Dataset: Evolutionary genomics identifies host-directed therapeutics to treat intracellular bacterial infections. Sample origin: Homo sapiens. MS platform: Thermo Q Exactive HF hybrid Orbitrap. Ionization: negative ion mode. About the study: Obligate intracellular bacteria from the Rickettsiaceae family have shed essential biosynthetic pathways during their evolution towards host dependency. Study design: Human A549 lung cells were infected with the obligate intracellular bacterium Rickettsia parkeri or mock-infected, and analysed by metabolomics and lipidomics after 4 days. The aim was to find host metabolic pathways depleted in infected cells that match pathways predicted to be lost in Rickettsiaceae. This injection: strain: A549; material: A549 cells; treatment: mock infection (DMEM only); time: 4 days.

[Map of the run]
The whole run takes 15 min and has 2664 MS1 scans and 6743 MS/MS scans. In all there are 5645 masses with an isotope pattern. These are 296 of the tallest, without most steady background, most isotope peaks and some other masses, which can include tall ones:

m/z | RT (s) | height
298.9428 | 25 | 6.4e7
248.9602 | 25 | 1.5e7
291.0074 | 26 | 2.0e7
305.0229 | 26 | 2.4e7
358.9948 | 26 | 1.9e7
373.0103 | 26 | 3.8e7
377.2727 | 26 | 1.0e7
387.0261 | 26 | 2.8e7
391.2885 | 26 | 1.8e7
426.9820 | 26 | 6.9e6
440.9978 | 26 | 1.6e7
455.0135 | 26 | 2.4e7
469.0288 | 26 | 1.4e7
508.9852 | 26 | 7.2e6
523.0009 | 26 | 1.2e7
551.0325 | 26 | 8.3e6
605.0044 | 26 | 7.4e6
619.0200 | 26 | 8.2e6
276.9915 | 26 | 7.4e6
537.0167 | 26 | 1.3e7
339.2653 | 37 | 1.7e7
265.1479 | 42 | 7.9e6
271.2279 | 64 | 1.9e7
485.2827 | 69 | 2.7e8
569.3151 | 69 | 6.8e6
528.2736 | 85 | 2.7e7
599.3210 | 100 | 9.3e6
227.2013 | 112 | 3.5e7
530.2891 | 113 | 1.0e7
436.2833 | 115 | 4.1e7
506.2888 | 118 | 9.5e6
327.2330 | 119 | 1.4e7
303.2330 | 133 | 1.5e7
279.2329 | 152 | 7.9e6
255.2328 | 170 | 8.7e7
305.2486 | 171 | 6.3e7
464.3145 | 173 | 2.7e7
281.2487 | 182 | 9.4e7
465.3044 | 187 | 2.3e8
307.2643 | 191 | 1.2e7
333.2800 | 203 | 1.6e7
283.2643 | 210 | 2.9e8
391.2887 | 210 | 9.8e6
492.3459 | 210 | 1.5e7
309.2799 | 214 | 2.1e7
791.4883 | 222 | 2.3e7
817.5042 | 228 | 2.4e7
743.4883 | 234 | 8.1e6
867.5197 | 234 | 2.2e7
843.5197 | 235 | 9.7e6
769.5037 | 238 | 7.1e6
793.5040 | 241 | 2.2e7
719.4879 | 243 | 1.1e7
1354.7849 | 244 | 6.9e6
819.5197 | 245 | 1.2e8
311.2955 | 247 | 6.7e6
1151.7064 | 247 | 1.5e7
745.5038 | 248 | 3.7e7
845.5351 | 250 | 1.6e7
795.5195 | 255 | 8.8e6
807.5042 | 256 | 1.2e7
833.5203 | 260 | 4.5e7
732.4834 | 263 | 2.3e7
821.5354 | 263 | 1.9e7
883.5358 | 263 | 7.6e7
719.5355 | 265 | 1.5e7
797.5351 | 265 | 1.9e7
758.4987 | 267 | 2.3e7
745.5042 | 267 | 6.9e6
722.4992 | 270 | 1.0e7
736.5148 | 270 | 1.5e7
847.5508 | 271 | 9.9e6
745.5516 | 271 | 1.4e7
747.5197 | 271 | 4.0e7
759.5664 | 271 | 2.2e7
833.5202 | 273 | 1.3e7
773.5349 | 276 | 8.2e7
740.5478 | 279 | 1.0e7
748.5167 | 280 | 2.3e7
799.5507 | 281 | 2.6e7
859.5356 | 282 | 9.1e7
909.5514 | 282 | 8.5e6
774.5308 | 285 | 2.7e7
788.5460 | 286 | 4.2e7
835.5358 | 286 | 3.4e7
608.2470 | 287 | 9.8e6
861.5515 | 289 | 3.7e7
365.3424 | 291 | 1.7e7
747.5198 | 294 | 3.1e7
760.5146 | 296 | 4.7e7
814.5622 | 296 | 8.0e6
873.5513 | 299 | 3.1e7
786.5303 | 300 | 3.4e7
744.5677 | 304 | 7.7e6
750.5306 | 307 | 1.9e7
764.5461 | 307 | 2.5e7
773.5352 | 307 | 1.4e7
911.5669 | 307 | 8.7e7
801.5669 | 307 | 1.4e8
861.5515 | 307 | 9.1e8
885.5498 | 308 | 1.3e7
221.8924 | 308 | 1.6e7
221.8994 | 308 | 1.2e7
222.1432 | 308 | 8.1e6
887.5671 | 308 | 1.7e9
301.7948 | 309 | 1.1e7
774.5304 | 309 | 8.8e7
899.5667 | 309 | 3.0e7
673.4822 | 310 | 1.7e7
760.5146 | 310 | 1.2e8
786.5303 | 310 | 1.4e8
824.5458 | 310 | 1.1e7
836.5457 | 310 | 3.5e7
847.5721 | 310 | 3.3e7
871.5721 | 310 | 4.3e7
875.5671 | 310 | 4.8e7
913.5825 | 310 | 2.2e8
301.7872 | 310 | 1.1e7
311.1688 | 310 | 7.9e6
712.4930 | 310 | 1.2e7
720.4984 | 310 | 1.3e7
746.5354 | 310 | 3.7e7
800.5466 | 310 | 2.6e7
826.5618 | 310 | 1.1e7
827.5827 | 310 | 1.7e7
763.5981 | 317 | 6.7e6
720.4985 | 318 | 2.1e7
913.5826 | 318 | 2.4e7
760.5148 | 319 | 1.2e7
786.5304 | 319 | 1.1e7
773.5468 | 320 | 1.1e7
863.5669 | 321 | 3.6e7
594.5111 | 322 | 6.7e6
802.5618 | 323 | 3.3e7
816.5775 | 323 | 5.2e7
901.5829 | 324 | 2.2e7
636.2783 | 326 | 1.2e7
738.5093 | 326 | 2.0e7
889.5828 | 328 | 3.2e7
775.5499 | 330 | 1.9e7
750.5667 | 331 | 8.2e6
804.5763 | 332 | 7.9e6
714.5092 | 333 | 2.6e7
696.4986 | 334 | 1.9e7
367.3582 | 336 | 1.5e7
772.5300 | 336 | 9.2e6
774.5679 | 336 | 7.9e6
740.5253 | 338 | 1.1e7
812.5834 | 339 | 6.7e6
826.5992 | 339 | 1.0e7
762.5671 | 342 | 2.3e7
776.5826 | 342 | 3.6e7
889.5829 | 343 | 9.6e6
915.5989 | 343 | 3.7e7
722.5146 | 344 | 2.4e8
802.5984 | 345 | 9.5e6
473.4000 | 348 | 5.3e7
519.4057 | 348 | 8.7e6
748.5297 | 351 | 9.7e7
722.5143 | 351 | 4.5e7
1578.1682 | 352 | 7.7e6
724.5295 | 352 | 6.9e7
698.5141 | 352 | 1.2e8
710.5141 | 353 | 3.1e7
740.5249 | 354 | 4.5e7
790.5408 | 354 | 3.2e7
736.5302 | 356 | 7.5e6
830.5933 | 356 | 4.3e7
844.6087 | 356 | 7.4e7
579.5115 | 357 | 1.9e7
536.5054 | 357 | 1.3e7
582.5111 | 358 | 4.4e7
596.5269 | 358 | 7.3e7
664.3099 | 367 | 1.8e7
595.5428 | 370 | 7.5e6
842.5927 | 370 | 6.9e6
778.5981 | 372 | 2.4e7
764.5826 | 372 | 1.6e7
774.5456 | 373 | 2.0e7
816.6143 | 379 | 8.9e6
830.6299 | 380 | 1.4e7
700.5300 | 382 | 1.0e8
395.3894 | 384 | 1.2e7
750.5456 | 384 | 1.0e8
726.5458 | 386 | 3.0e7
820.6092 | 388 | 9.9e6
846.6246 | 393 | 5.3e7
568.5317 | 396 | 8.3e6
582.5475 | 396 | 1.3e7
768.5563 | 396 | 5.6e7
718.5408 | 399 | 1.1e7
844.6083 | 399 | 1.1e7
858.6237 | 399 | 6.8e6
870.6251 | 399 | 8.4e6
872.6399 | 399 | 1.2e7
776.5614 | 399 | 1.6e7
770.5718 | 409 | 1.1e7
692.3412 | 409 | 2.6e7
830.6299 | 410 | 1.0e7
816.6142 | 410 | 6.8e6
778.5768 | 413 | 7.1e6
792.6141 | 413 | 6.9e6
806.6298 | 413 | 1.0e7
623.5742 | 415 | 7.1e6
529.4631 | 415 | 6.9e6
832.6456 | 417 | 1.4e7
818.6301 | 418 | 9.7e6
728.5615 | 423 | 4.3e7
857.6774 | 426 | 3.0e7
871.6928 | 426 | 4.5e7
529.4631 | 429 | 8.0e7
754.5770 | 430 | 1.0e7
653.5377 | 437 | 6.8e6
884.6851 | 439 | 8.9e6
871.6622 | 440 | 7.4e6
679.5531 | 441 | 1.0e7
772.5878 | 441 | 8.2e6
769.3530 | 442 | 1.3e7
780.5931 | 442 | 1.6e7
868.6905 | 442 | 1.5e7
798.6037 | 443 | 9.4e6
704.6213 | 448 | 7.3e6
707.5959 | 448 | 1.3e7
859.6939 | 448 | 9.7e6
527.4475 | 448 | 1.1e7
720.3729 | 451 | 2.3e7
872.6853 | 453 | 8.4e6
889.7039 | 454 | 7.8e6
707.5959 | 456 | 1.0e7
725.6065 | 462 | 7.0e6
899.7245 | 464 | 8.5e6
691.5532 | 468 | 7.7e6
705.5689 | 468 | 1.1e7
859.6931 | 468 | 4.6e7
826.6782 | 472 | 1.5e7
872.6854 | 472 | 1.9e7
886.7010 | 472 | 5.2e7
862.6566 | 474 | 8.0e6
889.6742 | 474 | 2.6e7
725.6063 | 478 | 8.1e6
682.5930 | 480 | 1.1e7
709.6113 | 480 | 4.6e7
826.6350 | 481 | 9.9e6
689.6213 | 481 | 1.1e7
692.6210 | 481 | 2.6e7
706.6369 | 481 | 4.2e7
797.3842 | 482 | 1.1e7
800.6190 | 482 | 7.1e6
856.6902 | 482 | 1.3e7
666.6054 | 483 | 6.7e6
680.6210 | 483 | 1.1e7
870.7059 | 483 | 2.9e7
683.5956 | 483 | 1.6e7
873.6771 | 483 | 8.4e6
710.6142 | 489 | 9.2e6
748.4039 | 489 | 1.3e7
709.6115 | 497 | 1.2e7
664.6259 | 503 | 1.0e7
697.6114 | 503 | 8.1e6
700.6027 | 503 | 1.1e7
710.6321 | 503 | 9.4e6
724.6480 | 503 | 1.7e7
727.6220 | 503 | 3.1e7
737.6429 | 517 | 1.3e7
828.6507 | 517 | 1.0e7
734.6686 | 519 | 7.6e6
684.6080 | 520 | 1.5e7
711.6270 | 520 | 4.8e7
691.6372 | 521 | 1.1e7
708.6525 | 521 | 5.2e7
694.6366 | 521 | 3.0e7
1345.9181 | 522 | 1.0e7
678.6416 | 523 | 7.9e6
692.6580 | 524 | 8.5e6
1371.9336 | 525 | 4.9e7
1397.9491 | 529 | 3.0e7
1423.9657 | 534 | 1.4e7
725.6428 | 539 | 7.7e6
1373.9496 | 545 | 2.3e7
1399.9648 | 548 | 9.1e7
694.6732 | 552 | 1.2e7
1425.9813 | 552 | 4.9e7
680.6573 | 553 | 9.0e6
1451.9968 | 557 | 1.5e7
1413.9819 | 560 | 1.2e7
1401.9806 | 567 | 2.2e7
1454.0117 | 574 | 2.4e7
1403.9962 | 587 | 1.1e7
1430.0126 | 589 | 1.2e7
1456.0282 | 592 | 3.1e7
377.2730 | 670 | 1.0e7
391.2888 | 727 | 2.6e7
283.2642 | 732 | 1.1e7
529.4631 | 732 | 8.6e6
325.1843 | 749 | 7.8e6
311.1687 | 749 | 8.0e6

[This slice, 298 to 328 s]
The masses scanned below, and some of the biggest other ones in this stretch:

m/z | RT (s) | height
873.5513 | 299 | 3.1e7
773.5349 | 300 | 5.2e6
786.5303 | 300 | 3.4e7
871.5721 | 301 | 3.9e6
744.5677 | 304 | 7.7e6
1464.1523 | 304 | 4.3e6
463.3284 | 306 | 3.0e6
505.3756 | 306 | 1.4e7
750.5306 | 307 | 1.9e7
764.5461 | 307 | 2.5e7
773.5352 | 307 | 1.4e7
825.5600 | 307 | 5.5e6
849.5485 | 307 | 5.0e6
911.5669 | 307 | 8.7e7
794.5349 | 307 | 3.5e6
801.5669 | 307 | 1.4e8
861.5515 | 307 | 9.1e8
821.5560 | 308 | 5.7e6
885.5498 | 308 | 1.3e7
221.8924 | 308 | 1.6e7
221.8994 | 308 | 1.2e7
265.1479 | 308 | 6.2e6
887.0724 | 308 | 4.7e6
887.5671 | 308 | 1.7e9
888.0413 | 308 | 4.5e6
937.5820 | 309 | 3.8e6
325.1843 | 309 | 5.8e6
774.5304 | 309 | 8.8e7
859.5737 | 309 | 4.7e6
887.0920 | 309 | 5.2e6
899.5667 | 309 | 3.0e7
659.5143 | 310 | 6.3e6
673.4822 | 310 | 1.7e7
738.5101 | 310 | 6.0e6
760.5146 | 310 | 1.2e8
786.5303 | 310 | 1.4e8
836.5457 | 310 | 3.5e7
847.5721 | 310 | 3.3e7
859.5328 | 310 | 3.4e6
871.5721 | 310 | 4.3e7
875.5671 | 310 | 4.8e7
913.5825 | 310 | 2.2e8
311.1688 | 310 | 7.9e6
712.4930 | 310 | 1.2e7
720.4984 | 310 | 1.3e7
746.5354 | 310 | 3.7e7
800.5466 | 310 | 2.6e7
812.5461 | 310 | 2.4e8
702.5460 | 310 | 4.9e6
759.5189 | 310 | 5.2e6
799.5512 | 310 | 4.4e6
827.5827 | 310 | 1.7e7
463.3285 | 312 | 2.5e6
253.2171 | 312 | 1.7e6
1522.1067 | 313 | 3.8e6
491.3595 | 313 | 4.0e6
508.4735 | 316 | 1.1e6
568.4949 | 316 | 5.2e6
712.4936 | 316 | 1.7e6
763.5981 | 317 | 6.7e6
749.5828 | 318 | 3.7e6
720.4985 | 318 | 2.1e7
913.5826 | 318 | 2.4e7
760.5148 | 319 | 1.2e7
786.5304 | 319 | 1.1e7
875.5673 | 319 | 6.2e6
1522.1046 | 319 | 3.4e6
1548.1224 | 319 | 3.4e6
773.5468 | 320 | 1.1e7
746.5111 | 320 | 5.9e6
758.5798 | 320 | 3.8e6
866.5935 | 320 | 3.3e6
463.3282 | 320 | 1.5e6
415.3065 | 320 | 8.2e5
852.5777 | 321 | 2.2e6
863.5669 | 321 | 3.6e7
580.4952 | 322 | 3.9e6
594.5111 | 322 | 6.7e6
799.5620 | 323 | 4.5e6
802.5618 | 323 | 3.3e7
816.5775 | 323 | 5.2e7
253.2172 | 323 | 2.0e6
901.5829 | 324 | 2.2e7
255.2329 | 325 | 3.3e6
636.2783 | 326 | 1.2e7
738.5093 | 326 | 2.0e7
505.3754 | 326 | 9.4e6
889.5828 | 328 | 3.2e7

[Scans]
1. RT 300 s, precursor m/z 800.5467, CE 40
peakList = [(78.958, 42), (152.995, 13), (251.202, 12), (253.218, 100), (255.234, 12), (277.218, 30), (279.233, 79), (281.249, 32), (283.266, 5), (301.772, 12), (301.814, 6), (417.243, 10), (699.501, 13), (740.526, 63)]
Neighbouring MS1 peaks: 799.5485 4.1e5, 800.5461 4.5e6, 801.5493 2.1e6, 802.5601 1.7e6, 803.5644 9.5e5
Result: phosphatidylcholine; PC 16:1_18:2; C42H78NO8P; [M+HCOO]-. Double-bond positions are not determined.
Peaks: 417.243 = C28H33O3-; 279.233 = C18H31O2-; 277.218 = C18H29O2-; 253.218 = C16H29O2-; 251.202 = C16H27O2-; 152.995 = C3H6O5P-

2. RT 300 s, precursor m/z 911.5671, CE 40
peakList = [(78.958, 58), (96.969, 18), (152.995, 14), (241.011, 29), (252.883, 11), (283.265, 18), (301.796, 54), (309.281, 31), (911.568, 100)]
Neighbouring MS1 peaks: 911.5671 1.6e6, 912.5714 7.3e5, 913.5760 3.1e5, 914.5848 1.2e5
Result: Ion formula C49H84O13P-; adduct and structure open. A better scan would help confirm this.

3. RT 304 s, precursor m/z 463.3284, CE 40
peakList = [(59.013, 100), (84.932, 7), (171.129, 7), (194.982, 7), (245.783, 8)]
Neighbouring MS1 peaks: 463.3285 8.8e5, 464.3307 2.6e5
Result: Ion formula probably C24H47O8-.

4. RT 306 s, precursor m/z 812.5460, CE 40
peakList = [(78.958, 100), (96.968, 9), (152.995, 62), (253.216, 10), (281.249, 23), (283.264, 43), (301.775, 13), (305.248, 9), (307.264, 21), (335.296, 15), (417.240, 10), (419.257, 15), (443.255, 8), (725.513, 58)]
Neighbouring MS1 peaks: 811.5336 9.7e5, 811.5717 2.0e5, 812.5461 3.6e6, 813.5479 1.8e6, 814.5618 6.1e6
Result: [M-H]- of PS 38:3, C44H80NO10P (rule-based lipid annotation). Sum composition; the individual chains are not resolved.
Peaks: 725.513 = C41H74O8P- (C3H5NO2 lost); 443.255 = C23H40O6P-; 419.257 = C21H40O6P-; 417.240 = C21H38O6P-; 335.296 = C22H39O2-; 307.264 = C20H35O2-; 305.248 = C20H33O2-; 283.264 = C18H35O2-; 253.216 = C16H29O2-; 96.968 = H2O4P-

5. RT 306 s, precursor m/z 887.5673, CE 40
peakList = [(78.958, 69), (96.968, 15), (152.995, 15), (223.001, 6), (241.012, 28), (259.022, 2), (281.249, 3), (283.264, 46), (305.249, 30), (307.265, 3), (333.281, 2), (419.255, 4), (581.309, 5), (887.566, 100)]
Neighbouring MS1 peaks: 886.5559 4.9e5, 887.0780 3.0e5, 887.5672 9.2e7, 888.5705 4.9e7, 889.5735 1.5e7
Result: Fragments are those of a phosphatidylinositol. Mass fits PI 18:0_20:3, C47H85O13P, as [M-H]-. Chain lengths come from the fragments; sn-positions and double-bond positions are open.
Peaks: 887.566 = C47H84O13P- precursor; 581.309 = C27H50O11P-; 419.255 = C21H40O6P-; 305.249 = C20H33O2-; 283.264 = C18H35O2-; 281.249 = C18H33O2-; 241.012 = C6H10O8P-; 223.001 = C6H8O7P-; 152.995 = C3H6O5P-; 96.968 = H2O4P-

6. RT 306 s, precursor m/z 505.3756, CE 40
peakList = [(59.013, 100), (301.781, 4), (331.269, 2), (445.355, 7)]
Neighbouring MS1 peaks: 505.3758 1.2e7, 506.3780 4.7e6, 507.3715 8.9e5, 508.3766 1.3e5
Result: Ion formula probably C27H53O8-. A better scan would help confirm this.

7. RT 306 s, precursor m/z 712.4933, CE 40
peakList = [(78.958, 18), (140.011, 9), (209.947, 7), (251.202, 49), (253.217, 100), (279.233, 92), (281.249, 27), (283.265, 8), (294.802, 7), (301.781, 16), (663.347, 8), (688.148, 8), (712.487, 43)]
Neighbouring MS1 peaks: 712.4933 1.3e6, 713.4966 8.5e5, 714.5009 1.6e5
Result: phosphatidylethanolamine; PE 16:1_18:2; C39H72NO8P; [M-H]-. Chain lengths come from the fragments; sn-positions and double-bond positions are open.
Peaks: 712.487 = C39H71NO8P- precursor; 281.249 = C18H33O2-; 279.233 = C18H31O2-; 253.217 = C16H29O2-; 251.202 = C16H27O2-; 140.011 = C2H7NO4P-

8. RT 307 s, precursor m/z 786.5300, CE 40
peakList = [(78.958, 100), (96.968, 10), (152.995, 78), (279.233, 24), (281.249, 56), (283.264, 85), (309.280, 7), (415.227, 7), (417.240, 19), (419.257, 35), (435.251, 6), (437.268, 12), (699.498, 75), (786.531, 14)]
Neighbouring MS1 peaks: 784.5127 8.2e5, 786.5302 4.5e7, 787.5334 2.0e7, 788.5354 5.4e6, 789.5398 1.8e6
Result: Level 3: PS 36:2 | C42H78NO10P | [M-H]-. Sum composition; the individual chains are not resolved.
Peaks: 786.531 = C42H77NO10P- precursor; 437.268 = C21H42O7P-; 435.251 = C21H40O7P-; 419.257 = C21H40O6P-; 417.240 = C21H38O6P-; 415.227 = C28H31O3-; 309.280 = C20H37O2-; 283.264 = C18H35O2-; 281.249 = C18H33O2-; 279.233 = C18H31O2-; 152.995 = C3H6O5P-; 96.968 = H2O4P-

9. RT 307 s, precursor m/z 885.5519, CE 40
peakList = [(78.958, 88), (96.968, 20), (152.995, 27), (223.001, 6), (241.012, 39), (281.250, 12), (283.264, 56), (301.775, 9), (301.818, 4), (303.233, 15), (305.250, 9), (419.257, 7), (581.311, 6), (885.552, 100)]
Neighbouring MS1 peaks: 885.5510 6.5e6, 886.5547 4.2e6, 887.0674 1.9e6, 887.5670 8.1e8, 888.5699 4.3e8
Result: Level 3: PI 38:4 | C47H83O13P | [M-H]-. Only the total of carbons and double bonds is known.
Peaks: 885.552 = C47H82O13P- precursor; 419.257 = C21H40O6P-; 303.233 = C20H31O2-; 283.264 = C18H35O2-; 241.012 = C6H10O8P-; 223.001 = C6H8O7P-; 152.995 = C3H6O5P-

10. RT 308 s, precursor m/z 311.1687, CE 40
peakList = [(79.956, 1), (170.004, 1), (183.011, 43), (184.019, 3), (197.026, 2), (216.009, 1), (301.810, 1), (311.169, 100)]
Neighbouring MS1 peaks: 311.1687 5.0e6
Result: Likely formula C17H28O3S ([M-H]-, ion C17H27O3S-). Likely class: Benzene and substituted derivatives.
Candidates for C17H28O3S [M-H]-, with the chance of each: 0.13 4-undecan-3-ylbenzenesulfonic acid, CCCCCCCCC(CC)c1ccc(S(=O)(=O)O)cc1; 0.11 4-undecan-6-ylbenzenesulfonic acid, CCCCCC(CCCCC)c1ccc(S(=O)(=O)O)cc1; 0.07 C11-LAS, CCCCCCC(CCCC)c1ccc(S(=O)(=O)O)cc1; 0.07 4-undecan-2-ylbenzenesulfonic acid, CCCCCCCCCC(C)c1ccc(S(=O)(=O)O)cc1; 0.62 none of these
Peaks: 311.169 = C17H27O3S- precursor; 183.011 = C8H7O3S-

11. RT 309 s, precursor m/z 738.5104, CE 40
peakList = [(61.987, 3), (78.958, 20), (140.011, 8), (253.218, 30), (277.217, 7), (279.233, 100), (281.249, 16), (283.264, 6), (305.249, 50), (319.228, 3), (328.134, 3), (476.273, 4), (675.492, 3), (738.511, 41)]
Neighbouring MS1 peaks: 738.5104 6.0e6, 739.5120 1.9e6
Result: [M-H]- of PE 18:2_18:2, C41H74NO8P (rule-based lipid annotation). Double-bond positions are not determined.
Peaks: 738.511 = C41H73NO8P- precursor; 305.249 = C20H33O2-; 283.264 = C18H35O2-; 279.233 = C18H31O2-; 277.217 = C18H29O2-; 253.218 = C16H29O2-; 140.011 = C2H7NO4P-; 78.958 = O3P-

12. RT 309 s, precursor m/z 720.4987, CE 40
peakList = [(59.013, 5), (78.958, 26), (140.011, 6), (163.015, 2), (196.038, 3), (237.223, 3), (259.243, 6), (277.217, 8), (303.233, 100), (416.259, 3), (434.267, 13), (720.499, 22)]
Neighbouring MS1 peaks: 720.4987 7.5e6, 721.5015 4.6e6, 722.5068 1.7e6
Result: Tentatively the lipid PE O-36:6 (C41H72NO7P, [M-H]-).
Peaks: 720.499 = C41H71NO7P- precursor; 434.267 = C21H41NO6P-; 303.233 = C20H31O2-; 277.217 = C18H29O2-; 259.243 = C19H31-

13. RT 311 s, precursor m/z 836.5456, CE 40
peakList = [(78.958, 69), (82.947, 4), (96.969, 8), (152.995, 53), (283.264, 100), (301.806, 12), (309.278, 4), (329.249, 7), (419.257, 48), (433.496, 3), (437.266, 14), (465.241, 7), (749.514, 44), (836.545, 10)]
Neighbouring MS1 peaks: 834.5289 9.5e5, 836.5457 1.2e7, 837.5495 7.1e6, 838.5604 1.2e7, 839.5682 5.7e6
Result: Appears at about the same time as scan 1, and the two masses fit one molecule, C42H78NO8P, as [M+HCOO]- there and [M-H+CH3COONa]- here. Without that clue: PS 18:0_22:5, C46H80NO10P, [M-H]-; phosphatidylserine by its class-specific fragments.
Peaks: 836.545 = C46H79NO10P- precursor; 465.241 = C25H38O6P-; 437.266 = C21H42O7P-; 329.249 = C22H33O2-; 283.264 = C18H35O2-; 152.995 = C3H6O5P-; 96.969 = H2O4P-

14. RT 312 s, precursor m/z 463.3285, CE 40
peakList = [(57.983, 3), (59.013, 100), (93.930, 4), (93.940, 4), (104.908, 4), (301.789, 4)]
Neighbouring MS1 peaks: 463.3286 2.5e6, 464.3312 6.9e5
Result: Ion formula probably C24H47O8-.

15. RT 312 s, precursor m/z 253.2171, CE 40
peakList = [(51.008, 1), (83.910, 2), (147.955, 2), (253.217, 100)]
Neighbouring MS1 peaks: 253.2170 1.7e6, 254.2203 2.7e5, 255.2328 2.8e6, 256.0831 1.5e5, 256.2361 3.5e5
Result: Ion formula probably C16H29O2-. A better scan would help confirm this.

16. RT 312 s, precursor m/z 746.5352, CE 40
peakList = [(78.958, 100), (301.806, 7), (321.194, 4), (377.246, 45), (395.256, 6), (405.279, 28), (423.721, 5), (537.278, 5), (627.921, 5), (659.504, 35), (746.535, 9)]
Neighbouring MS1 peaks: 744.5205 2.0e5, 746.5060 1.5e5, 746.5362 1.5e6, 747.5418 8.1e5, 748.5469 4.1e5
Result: Ion formula C40H77NO9P-; adduct and structure open.

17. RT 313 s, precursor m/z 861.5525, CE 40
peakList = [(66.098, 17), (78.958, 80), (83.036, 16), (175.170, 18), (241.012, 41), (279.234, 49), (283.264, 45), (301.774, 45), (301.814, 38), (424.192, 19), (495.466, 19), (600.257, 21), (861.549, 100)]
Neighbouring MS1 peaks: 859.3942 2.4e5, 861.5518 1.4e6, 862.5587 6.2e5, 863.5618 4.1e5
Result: Ion formula C45H82O13P-; adduct and structure open. A better scan would help confirm this.

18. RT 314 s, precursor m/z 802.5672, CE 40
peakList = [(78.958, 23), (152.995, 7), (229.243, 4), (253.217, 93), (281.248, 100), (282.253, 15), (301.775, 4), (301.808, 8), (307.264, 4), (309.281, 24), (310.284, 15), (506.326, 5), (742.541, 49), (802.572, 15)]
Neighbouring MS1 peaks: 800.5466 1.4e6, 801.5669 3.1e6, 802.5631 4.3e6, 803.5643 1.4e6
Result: Ion formula probably C44H82O10P-.

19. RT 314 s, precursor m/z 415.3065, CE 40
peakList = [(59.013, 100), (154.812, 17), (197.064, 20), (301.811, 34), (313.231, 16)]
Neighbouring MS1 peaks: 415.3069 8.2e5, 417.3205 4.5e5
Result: Ion formula probably C23H43O6-. A better scan would help confirm this.

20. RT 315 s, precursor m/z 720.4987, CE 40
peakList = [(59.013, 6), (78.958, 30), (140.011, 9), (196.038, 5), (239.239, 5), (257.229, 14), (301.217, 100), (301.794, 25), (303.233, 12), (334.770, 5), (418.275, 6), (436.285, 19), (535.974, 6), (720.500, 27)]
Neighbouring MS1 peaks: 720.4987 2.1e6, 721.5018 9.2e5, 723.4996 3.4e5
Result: Likely formula C41H72NO7P ([M-H]-, ion C41H71NO7P-). Likely class: Glycerophospholipids. A better scan would help confirm this.
Peaks: 720.500 = C41H71NO7P- precursor; 303.233 = C20H31O2-; 301.217 = C20H29O2-; 196.038 = C5H11NO5P-; 140.011 = C2H7NO4P-

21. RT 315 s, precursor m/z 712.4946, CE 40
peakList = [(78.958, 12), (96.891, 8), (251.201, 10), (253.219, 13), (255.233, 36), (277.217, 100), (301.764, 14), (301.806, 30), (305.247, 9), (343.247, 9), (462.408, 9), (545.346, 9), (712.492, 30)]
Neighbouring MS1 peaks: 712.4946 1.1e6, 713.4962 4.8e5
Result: Probably PE 34:3, C39H72NO8P, as [M-H]-.
Peaks: 712.492 = C39H71NO8P- precursor; 462.408 = C26H57NO3P-; 277.217 = C18H29O2-; 255.233 = C16H31O2-; 251.201 = C16H27O2-; 78.958 = O3P-

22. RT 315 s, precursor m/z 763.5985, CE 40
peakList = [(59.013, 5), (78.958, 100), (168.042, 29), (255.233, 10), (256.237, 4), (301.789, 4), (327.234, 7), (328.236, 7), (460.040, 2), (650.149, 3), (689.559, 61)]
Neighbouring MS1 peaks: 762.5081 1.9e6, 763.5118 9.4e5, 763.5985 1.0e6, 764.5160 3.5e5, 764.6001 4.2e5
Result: Ion formula C41H84N2O8P-; adduct and structure open. Likely class: Sphingolipids.
Peaks: 689.559 = C38H78N2O6P- (C3H6O2 lost); 255.233 = C16H31O2-; 168.042 = C4H11NO4P-

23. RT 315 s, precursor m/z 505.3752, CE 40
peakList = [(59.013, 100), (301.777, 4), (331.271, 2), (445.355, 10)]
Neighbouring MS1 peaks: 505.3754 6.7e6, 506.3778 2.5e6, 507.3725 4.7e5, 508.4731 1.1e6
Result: Ion formula probably C27H53O8-. A better scan would help confirm this.

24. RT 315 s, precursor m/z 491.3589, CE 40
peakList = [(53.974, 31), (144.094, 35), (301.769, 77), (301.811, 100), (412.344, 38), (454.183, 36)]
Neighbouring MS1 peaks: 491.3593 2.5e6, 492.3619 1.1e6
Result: Ion formula probably C26H51O8-. A better scan would help confirm this. Some main peaks are unassigned, so the spectrum may be mixed.

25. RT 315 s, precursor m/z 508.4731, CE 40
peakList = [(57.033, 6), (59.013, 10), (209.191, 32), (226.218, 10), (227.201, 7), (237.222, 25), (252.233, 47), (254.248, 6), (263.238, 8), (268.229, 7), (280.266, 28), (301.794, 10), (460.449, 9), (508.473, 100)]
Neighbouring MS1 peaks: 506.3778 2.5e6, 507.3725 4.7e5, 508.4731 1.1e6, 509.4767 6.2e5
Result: Likely formula C32H63NO3 ([M-H]-, ion C32H62NO3-). Likely class: Sphingolipids.
Peaks: 508.473 = C32H62NO3- precursor; 268.229 = C16H30NO2-; 263.238 = C18H31O-; 254.248 = C16H32NO-; 252.233 = C16H30NO-; 237.222 = C16H29O-; 227.201 = C14H27O2-; 209.191 = C14H25O-

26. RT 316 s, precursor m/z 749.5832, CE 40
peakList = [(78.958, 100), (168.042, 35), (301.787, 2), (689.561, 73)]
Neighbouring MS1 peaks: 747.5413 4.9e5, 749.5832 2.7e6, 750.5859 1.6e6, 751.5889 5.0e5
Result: sphingomyelin; SM 34:0;O2; C39H81N2O6P; [M+HCOO]-. Sum composition; the individual chains are not resolved.
Peaks: 689.561 = C38H78N2O6P- (C2H4O2 lost); 168.042 = C4H11NO4P-

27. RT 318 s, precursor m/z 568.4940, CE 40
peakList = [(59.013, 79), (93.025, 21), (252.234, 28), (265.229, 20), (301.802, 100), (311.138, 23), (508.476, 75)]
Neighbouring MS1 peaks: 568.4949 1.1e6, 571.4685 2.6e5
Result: Elutes with scan 25, and the two masses fit one molecule, C32H63NO3, as [M-H]- there and [M+CH3COO]- here. The ion is then C34H66NO5-.

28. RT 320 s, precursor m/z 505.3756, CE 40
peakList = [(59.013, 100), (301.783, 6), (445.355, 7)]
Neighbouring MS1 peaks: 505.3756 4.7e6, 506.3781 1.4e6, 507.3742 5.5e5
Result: Ion formula probably C27H53O8-. A better scan would help confirm this.

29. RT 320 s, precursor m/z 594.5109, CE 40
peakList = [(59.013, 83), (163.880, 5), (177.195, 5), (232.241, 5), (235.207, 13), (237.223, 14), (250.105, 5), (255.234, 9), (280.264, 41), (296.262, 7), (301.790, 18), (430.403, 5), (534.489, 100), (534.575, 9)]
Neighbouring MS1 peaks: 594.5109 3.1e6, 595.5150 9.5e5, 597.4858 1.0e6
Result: Ion formula probably C36H68NO5-. A better scan would help confirm this.
Peaks: 534.489 = C34H64NO3- (C2H4O2 lost); 280.264 = C18H34NO-; 237.223 = C16H29O-; 235.207 = C16H27O-

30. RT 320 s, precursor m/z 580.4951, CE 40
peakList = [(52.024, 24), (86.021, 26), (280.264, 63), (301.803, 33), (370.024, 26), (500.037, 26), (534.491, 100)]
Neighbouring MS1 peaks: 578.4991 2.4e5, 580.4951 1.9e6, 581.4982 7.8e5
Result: Ion formula C35H66NO5-; adduct and structure open. A better scan would help confirm this.

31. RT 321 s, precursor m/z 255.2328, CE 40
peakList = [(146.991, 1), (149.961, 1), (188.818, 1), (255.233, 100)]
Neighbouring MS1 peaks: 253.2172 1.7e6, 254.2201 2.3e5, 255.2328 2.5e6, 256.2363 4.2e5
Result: Ion formula probably C16H31O2-. A better scan would help confirm this.

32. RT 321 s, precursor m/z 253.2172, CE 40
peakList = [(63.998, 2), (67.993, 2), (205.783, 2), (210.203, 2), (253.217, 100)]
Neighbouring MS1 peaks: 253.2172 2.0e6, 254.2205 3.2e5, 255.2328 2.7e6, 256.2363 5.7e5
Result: Ion formula probably C16H29O2-. A better scan would help confirm this.

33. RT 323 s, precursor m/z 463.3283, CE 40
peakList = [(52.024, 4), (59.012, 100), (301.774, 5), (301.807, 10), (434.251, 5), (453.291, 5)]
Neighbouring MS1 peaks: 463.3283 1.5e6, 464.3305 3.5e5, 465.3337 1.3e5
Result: Ion formula probably C24H47O8-. A better scan would help confirm this.

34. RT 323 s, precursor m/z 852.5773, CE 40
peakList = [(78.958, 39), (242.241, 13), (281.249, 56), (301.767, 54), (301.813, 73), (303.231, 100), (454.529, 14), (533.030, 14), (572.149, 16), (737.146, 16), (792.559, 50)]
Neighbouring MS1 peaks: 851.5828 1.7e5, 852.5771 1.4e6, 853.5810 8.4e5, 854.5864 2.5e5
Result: Ion formula C47H83NO10P-; adduct and structure open.

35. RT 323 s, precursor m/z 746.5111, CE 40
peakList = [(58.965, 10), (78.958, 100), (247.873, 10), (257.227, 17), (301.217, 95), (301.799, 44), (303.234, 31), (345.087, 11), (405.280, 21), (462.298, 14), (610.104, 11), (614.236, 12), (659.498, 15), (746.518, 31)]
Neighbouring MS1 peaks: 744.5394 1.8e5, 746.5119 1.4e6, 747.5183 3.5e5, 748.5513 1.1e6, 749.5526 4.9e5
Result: Ion formula C43H73NO7P-; adduct and structure open.

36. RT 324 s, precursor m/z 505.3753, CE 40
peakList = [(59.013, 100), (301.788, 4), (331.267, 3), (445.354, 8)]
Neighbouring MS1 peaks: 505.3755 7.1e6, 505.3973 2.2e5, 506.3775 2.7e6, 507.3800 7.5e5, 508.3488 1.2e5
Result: Ion formula probably C27H53O8-. A better scan would help confirm this.

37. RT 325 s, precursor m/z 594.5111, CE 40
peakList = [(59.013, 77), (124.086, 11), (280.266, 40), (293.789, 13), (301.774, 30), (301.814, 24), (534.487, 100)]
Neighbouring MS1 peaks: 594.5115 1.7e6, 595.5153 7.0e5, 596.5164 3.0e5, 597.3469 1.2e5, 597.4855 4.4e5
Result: Ion formula probably C36H68NO5-. A better scan would help confirm this.

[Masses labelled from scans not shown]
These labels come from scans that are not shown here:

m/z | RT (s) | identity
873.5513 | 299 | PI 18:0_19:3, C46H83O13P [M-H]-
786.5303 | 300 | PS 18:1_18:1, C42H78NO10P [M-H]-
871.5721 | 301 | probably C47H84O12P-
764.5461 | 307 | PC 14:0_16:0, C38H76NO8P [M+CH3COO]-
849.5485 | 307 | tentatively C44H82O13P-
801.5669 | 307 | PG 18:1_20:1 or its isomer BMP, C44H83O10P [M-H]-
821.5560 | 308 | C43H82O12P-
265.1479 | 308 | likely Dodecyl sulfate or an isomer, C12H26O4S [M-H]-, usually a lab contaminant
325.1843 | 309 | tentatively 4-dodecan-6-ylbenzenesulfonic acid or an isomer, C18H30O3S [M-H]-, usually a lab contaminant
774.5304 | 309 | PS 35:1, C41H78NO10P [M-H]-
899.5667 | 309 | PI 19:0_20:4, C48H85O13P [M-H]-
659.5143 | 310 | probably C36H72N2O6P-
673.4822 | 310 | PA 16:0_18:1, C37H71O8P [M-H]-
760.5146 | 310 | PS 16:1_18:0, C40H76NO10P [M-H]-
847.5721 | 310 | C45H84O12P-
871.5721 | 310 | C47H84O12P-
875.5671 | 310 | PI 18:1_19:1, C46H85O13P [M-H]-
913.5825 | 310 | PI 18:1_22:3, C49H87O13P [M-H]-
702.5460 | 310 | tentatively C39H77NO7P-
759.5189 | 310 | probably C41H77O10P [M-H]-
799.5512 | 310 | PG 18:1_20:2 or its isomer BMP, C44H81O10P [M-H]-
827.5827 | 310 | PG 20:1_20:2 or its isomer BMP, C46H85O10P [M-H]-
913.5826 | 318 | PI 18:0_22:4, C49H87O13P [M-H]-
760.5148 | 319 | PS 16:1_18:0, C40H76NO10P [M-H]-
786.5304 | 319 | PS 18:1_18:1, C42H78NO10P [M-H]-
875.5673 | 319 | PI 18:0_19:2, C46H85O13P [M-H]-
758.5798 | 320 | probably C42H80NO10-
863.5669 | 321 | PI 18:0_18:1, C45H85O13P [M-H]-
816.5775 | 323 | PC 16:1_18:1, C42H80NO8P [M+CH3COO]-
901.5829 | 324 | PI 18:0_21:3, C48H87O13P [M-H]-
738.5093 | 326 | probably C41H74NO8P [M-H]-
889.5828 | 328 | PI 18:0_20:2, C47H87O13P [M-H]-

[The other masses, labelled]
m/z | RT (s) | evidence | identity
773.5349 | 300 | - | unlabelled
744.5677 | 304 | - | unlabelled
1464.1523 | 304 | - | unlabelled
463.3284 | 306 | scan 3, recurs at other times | tentatively C24H47O8- (perhaps background, or a peak's tail)
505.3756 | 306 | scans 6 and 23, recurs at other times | tentatively C27H53O8- (perhaps background, or a peak's tail)
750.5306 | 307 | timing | probably [M+HCOO]- of the molecule that gives 764.5461 (PC 14:0_16:0)
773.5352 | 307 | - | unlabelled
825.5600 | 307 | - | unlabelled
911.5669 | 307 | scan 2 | probably C49H84O13P-
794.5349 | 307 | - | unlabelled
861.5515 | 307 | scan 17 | probably C45H82O13P-
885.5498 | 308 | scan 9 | PI 38:4, C47H83O13P [M-H]-
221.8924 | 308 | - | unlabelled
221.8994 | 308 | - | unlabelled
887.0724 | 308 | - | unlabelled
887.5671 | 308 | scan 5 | PI 18:0_20:3, C47H85O13P [M-H]-
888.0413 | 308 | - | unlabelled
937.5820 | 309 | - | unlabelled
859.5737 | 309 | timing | probably [M+CH3COO]- of the molecule that gives 799.5512 (PG 18:1_20:2 or its isomer BMP)
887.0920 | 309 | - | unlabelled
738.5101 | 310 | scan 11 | PE 18:2_18:2, C41H74NO8P [M-H]-
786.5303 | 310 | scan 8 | PS 36:2, C42H78NO10P [M-H]-
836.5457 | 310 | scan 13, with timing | PS 18:0_22:5, C46H80NO10P [M-H]-, though it may just be [M-H+CH3COONa]- of the molecule that gives 800.5466 (PC 16:1_18:2)
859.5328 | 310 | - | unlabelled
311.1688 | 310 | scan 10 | probably C17H28O3S [M-H]-
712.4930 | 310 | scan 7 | PE 16:1_18:2, C39H72NO8P [M-H]-
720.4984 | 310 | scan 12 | tentatively PE O-36:6, C41H72NO7P [M-H]-
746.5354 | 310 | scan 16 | probably C40H77NO9P-
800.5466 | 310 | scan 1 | PC 16:1_18:2, C42H78NO8P [M+HCOO]-
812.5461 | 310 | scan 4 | PS 38:3, C44H80NO10P [M-H]-
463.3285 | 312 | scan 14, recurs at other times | tentatively C24H47O8- (perhaps background, or a peak's tail)
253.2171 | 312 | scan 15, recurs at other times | tentatively C16H29O2- (perhaps background, or a peak's tail)
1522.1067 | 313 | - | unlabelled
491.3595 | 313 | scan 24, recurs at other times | tentatively C26H51O8- (the spectrum may be mixed) (perhaps background, or a peak's tail)
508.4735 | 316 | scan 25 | probably C32H63NO3 [M-H]-
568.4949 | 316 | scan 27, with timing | probably [M+CH3COO]- of the molecule that gives 508.4735 (C32H63NO3)
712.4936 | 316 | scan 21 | likely PE 34:3, C39H72NO8P [M-H]-
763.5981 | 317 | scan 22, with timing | probably [M+CH3COO]- of the molecule that gives 749.5828 (SM 34:0;O2)
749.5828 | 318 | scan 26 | SM 34:0;O2, C39H81N2O6P [M+HCOO]-
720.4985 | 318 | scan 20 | probably C41H72NO7P [M-H]-
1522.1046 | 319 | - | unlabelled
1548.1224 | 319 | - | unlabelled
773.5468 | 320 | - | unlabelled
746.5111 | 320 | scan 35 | probably C43H73NO7P-
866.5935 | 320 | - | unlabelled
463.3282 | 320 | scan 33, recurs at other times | tentatively C24H47O8- (perhaps background, or a peak's tail)
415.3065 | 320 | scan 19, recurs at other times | tentatively C23H43O6- (perhaps background, or a peak's tail)
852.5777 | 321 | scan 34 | probably C47H83NO10P-
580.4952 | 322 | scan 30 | probably C35H66NO5-
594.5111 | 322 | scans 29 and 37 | tentatively C36H68NO5-
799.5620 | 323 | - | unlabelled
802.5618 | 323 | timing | probably [M+HCOO]- of the molecule that gives 816.5775 (PC 16:1_18:1)
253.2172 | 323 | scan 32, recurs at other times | tentatively C16H29O2- (perhaps background, or a peak's tail)
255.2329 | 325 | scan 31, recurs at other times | tentatively C16H31O2- (perhaps background, or a peak's tail)
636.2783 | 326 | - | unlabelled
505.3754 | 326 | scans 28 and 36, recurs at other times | tentatively C27H53O8- (perhaps background, or a peak's tail)

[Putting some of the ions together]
- At 307 s, 2 masses probably come from one molecule, PC 14:0_16:0 (C38H76NO8P): 764.5461 [M+CH3COO]- and 750.5306 [M+HCOO]-.
- At 310 s, 2 masses probably come from one molecule, PG 18:1_20:2 or its isomer BMP (C44H81O10P): 799.5512 [M-H]- and 859.5737 [M+CH3COO]-.
- At 316 s, 2 masses probably come from one molecule, C32H63NO3: 508.4735 [M-H]- and 568.4949 [M+CH3COO]-.
- At 318 s, 2 masses probably come from one molecule, SM 34:0;O2 (C39H81N2O6P): 749.5828 [M+HCOO]- and 763.5981 [M+CH3COO]-.
- At 323 s, 2 masses probably come from one molecule, PC 16:1_18:1 (C42H80NO8P): 816.5775 [M+CH3COO]- and 802.5618 [M+HCOO]-.